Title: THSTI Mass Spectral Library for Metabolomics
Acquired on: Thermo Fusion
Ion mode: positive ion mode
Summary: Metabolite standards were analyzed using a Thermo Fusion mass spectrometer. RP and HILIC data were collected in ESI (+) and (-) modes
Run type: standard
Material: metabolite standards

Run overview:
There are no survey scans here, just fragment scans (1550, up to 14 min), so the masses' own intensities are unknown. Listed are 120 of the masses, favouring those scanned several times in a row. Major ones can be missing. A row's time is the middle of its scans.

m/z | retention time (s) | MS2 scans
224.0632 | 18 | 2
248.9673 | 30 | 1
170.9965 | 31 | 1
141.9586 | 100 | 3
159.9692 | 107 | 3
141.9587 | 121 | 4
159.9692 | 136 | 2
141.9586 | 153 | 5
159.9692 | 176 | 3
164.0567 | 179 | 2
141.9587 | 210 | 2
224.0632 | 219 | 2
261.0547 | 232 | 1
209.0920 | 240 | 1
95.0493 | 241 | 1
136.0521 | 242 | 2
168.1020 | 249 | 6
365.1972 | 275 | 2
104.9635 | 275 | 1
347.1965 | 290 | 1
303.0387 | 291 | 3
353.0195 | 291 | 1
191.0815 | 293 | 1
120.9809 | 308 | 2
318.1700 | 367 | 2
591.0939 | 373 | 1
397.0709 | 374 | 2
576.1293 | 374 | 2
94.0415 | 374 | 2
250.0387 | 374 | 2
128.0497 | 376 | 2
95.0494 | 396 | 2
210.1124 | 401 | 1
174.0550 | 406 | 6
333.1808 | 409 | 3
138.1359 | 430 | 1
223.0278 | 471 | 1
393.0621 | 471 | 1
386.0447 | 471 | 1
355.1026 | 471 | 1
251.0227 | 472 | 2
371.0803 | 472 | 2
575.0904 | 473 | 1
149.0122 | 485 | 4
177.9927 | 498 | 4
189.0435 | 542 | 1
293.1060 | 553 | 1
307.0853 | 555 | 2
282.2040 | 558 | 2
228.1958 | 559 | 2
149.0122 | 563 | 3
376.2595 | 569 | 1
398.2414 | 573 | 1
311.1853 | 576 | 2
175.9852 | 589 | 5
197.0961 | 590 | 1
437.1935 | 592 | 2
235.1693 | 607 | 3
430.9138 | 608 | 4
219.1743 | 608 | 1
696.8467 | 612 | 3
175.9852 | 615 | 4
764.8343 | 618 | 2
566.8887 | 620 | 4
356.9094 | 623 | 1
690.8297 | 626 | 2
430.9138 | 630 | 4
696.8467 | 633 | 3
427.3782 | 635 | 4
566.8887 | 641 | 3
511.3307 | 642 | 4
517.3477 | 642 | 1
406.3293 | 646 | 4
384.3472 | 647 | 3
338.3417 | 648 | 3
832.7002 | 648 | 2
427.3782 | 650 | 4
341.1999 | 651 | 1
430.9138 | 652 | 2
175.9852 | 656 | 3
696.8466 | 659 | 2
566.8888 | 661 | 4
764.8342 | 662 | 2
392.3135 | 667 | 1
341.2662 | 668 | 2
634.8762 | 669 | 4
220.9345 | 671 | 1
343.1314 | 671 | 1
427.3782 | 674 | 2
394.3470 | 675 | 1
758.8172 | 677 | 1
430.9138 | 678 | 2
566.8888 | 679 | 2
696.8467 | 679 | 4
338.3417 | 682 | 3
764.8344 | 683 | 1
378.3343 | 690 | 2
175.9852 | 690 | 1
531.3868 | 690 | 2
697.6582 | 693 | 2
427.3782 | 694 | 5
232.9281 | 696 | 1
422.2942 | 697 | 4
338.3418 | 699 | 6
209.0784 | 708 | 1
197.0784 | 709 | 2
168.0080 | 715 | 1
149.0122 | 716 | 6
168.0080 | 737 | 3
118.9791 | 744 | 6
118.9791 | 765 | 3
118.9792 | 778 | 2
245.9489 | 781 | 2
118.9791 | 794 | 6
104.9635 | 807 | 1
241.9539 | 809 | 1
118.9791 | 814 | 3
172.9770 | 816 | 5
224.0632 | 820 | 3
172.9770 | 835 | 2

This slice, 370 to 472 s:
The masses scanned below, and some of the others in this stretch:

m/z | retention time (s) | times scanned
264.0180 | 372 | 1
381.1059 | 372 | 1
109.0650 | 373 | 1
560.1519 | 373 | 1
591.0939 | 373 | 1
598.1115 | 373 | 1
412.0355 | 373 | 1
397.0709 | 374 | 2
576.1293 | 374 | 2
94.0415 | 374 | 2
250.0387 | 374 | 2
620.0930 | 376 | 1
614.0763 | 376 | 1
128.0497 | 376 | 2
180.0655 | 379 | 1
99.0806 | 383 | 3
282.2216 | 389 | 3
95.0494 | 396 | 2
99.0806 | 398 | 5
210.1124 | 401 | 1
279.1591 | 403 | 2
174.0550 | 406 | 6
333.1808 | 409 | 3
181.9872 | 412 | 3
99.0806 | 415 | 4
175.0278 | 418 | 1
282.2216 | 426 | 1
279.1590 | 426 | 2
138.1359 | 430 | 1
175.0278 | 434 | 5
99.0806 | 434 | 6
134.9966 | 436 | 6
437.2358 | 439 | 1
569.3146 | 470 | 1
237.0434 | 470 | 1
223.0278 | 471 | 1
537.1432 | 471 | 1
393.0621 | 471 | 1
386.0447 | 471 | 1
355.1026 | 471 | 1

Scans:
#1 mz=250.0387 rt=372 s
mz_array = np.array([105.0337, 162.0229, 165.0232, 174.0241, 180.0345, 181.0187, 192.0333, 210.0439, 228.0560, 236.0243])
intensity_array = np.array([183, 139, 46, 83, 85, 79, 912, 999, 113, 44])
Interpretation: Reads as calcium adduct ion (CaC10H12NO4+). Estimated probability 0.83.

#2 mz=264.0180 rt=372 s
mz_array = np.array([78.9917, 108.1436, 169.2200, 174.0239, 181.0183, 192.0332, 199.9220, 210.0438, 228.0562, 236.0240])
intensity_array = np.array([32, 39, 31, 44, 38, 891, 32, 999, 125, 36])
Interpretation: Reads as calcium adduct ion (CaC10H10NO5+). Estimated probability 0.86.

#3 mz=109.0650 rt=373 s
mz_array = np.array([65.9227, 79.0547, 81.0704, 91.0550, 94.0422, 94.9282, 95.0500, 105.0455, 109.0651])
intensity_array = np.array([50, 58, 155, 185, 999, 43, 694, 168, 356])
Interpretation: C7H9O+; most likely C7H8O as [M+H]+. No structure assigned. Estimated probability 0.94.
Assigned peaks: 79.0547: C6H7+ (loss of CH2O) | 81.0704: C6H9+ (loss of CO) | 91.0550: C7H7+ (loss of H2O) | 94.0422: C6H6O+• | 95.0500: C6H7O+ (loss of CH2) | 109.0651: C7H9O+ precursor
Ranked candidates for C7H8O [M+H]+: 4-methylcyclohexa-2,5-dien-1-one, CC1C=CC(=O)C=C1: 0.08 | Cc1cccc(O)c1: 0.06 | O-Cresol, Cc1ccccc1O: 0.05 | not listed: 0.81

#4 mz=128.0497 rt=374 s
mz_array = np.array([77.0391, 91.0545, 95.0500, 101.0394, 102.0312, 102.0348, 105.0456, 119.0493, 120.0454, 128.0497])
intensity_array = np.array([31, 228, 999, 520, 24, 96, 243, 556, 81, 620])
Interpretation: The ion is C9H6N+. This ion alone may not settle the call. Much of the strong signal is not assigned to this ion.

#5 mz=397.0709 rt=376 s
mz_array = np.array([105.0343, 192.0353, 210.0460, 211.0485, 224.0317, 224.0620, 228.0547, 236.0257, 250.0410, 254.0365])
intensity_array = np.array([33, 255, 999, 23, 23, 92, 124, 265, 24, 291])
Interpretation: Candidate ion formulas, none certain: C16H17N2O8S+, score 0.39.

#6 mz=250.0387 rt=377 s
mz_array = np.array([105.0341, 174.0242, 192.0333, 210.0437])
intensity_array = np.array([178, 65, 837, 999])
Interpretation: Reads as calcium adduct ion (CaC10H12NO4+). A better scan would help confirm this. Estimated probability 0.81.

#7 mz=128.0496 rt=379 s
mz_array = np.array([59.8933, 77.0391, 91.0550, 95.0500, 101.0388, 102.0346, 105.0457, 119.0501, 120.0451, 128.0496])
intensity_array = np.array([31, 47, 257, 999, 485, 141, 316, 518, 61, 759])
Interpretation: The ion is C9H6N+. This ion alone may not settle the call. Much of the strong signal is not assigned to this ion.

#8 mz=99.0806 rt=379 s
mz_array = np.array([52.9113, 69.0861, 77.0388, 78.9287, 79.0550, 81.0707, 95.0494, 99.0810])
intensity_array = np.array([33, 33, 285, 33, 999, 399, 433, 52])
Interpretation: C6H11O+; most likely C6H10O as [M+H]+. No structure assigned.

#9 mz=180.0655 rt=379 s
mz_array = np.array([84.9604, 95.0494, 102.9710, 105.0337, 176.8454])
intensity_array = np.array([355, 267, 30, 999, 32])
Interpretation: The ion is C9H10NO3+. Estimated probability 1.00.
Assigned peaks: 95.0494: C6H7O+ (loss of C3H3NO2) | 105.0337: C7H5O+ (loss of C2H5NO2)

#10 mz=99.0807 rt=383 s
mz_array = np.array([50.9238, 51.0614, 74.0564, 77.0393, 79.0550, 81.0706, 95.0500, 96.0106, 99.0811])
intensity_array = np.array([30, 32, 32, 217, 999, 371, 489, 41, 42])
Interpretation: C6H11O+; most likely C6H10O as [M+H]+. No structure assigned.

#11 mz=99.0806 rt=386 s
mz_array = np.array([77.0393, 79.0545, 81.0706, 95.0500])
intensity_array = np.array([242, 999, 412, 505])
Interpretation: C6H11O+; most likely C6H10O as [M+H]+. No structure assigned.

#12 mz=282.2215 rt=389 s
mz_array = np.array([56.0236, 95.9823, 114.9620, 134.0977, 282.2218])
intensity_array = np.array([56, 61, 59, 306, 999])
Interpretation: C20H28N+; most likely C20H27N as [M+H]+. No structure assigned. A better scan would help confirm this. Estimated probability 0.78.
Assigned peaks: 134.0977: C9H12N+ | 282.2218: C20H28N+ precursor

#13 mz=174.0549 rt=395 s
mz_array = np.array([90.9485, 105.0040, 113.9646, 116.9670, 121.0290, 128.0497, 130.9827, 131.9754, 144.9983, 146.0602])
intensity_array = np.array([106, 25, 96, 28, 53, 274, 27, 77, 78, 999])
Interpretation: C10H8NO2+; most likely C10H7NO2 as [M+H]+. No structure assigned. Estimated probability 0.95.
Assigned peaks: 121.0290: C7H5O2+ (loss of C3H3N) | 128.0497: C9H6N+ (loss of CH2O2) | 146.0602: C9H8NO+ (loss of CO)
Ranked candidates for C10H7NO2 [M+H]+: 2-quinolinecarboxylic acid, O=C(O)c1ccc2ccccc2n1: 0.37 | not listed: 0.63

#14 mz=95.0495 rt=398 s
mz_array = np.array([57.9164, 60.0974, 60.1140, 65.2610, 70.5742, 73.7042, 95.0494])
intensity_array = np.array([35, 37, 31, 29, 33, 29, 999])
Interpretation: Best ion formula, uncertain: C6H7O+. Possibly formed in the source.

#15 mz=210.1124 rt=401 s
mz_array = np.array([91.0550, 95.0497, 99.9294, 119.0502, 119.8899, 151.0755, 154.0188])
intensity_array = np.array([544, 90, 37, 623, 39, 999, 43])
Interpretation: Mass differences fit C3H9NO2 to 119.0502. By mass alone: 95.0497 C6H7O+.

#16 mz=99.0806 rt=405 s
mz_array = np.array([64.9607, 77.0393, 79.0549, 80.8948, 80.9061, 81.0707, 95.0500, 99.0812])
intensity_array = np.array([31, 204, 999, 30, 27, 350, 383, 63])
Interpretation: C6H11O+; most likely C6H10O as [M+H]+. No structure assigned.

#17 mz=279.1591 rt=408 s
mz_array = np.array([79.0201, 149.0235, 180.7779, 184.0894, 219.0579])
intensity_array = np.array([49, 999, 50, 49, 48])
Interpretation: C16H23O4+; most likely C16H22O4 as [M+H]+. No structure assigned. Estimated probability 0.86. Likely class: Benzene and substituted derivatives.
Assigned peaks: 149.0235: C8H5O3+

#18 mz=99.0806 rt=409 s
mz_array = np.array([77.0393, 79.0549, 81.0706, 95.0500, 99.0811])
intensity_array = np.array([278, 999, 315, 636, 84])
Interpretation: C6H11O+; most likely C6H10O as [M+H]+. No structure assigned.

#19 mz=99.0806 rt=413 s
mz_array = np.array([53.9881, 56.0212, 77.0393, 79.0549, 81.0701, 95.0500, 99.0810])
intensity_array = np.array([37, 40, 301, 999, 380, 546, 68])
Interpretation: C6H11O+; most likely C6H10O as [M+H]+. No structure assigned.

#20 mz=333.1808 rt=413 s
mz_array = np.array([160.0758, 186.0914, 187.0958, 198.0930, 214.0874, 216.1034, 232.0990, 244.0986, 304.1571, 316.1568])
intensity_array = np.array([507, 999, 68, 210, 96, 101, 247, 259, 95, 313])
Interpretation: C18H25N2O4+; most likely C18H24N2O4 as [M+H]+. No structure assigned. Estimated probability 0.77.
Assigned peaks: 160.0758: C10H10NO+ | 186.0914: C12H12NO+ | 214.0874: C13H12NO2+ | 216.1034: C13H14NO2+

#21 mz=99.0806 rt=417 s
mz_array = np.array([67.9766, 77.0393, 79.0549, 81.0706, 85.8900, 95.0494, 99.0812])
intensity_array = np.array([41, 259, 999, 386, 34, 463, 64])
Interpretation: C6H11O+; most likely C6H10O as [M+H]+. No structure assigned.

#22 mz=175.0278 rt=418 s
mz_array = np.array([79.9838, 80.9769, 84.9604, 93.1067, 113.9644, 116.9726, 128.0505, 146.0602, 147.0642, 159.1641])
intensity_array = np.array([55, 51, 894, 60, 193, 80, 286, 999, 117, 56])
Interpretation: Likely inorganic or metal-containing ion. A better scan would help confirm this. Estimated probability 0.78.

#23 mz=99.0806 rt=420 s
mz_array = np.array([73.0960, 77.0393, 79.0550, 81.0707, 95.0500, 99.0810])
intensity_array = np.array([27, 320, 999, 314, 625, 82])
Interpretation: C6H11O+; most likely C6H10O as [M+H]+. No structure assigned.

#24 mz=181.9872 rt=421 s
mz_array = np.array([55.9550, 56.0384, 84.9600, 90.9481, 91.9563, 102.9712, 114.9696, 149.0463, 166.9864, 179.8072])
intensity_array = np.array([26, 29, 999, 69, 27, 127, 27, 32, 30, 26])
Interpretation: Likely inorganic or metal-containing ion. A better scan would help confirm this. Estimated probability 0.78.

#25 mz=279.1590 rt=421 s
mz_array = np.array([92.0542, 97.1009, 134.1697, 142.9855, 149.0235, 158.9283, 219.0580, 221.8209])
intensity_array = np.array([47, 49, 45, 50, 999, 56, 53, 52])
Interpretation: C16H23O4+; most likely C16H22O4 as [M+H]+. No structure assigned. Estimated probability 0.97. Likely class: Benzene and substituted derivatives.
Assigned peaks: 97.1009: C7H13+ | 149.0235: C8H5O3+

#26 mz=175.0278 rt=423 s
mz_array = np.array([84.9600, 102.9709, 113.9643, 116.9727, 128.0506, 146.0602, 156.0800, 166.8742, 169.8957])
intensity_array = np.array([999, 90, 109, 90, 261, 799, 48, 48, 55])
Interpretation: Likely inorganic or metal-containing ion. A better scan would help confirm this. Estimated probability 0.78.

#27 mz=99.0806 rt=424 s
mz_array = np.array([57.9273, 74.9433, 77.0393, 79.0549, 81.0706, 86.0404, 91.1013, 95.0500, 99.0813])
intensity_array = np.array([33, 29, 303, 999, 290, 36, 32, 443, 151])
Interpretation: C6H11O+; most likely C6H10O as [M+H]+. No structure assigned.

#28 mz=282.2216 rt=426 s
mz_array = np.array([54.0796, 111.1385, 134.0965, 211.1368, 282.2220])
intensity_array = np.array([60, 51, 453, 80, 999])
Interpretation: C20H28N+; most likely C20H27N as [M+H]+. No structure assigned. Estimated probability 0.86.
Assigned peaks: 134.0965: C9H12N+ | 211.1368: C15H17N+• | 282.2220: C20H28N+ precursor

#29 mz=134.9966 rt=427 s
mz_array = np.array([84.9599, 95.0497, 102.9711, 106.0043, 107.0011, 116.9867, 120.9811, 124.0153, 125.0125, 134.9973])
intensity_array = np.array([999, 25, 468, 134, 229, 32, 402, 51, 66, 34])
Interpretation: Likely metal adduct ion. Estimated probability 0.83.

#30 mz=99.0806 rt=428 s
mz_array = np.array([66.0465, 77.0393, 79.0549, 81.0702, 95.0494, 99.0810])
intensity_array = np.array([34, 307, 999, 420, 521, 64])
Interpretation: C6H11O+; most likely C6H10O as [M+H]+. No structure assigned.

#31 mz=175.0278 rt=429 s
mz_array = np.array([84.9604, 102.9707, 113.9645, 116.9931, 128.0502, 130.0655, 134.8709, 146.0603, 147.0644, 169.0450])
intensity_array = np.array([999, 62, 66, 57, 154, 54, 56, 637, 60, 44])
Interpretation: Likely inorganic or metal-containing ion. A better scan would help confirm this. Estimated probability 0.78.

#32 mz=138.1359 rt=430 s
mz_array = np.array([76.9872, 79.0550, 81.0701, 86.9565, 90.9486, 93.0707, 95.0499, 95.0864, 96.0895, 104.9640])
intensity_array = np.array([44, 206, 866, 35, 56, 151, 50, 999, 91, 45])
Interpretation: Unknown.

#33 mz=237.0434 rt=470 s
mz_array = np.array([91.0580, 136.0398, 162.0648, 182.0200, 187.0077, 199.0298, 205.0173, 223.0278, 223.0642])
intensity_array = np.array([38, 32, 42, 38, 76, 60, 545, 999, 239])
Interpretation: Mass differences fit CH4O to 205.0173. Candidate ion formulas, none certain: C11H10ClN2O2+, score 0.11.

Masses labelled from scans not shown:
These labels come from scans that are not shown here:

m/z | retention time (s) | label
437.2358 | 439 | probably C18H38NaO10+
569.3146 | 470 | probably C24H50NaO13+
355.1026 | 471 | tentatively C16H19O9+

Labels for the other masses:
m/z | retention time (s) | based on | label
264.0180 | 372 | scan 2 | probably a calcium adduct ion
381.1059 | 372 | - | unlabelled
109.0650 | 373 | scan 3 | probably C7H8O [M+H]+
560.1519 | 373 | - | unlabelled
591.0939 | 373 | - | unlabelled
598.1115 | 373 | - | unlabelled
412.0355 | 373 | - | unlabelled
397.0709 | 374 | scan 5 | unlabelled
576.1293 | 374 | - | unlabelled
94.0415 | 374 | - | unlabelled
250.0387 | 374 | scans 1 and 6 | probably a calcium adduct ion
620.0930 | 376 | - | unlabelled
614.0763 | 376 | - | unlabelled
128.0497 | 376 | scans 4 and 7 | probably C9H6N+ (the spectrum may be mixed)
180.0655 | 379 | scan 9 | C9H10NO3+
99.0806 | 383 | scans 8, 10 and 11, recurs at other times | probably C6H10O [M+H]+ (perhaps background, or a peak's tail)
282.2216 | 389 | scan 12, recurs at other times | probably C20H27N [M+H]+ (perhaps background, or a peak's tail)
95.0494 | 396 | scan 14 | tentatively C6H7O+
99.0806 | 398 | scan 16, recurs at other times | probably C6H10O [M+H]+ (perhaps background, or a peak's tail)
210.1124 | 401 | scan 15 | unlabelled
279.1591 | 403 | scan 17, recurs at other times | probably C16H22O4 [M+H]+ (perhaps background, or a peak's tail)
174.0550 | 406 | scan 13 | probably C10H7NO2 [M+H]+
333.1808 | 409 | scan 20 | probably C18H24N2O4 [M+H]+
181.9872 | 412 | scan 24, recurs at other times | probably an inorganic or metal-containing ion (perhaps background, or a peak's tail)
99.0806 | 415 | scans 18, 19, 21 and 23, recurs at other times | probably C6H10O [M+H]+ (perhaps background, or a peak's tail)
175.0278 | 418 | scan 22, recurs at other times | probably an inorganic or metal-containing ion (perhaps background, or a peak's tail)
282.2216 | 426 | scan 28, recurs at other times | probably C20H27N [M+H]+ (perhaps background, or a peak's tail)
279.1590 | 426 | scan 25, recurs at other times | probably C16H22O4 [M+H]+ (perhaps background, or a peak's tail)
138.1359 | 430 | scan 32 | unlabelled
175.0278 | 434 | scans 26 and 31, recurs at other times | probably an inorganic or metal-containing ion (perhaps background, or a peak's tail)
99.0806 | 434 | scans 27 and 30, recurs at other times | probably C6H10O [M+H]+ (perhaps background, or a peak's tail)
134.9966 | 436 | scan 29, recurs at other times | probably a metal adduct ion (perhaps background, or a peak's tail)
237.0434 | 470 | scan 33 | unlabelled
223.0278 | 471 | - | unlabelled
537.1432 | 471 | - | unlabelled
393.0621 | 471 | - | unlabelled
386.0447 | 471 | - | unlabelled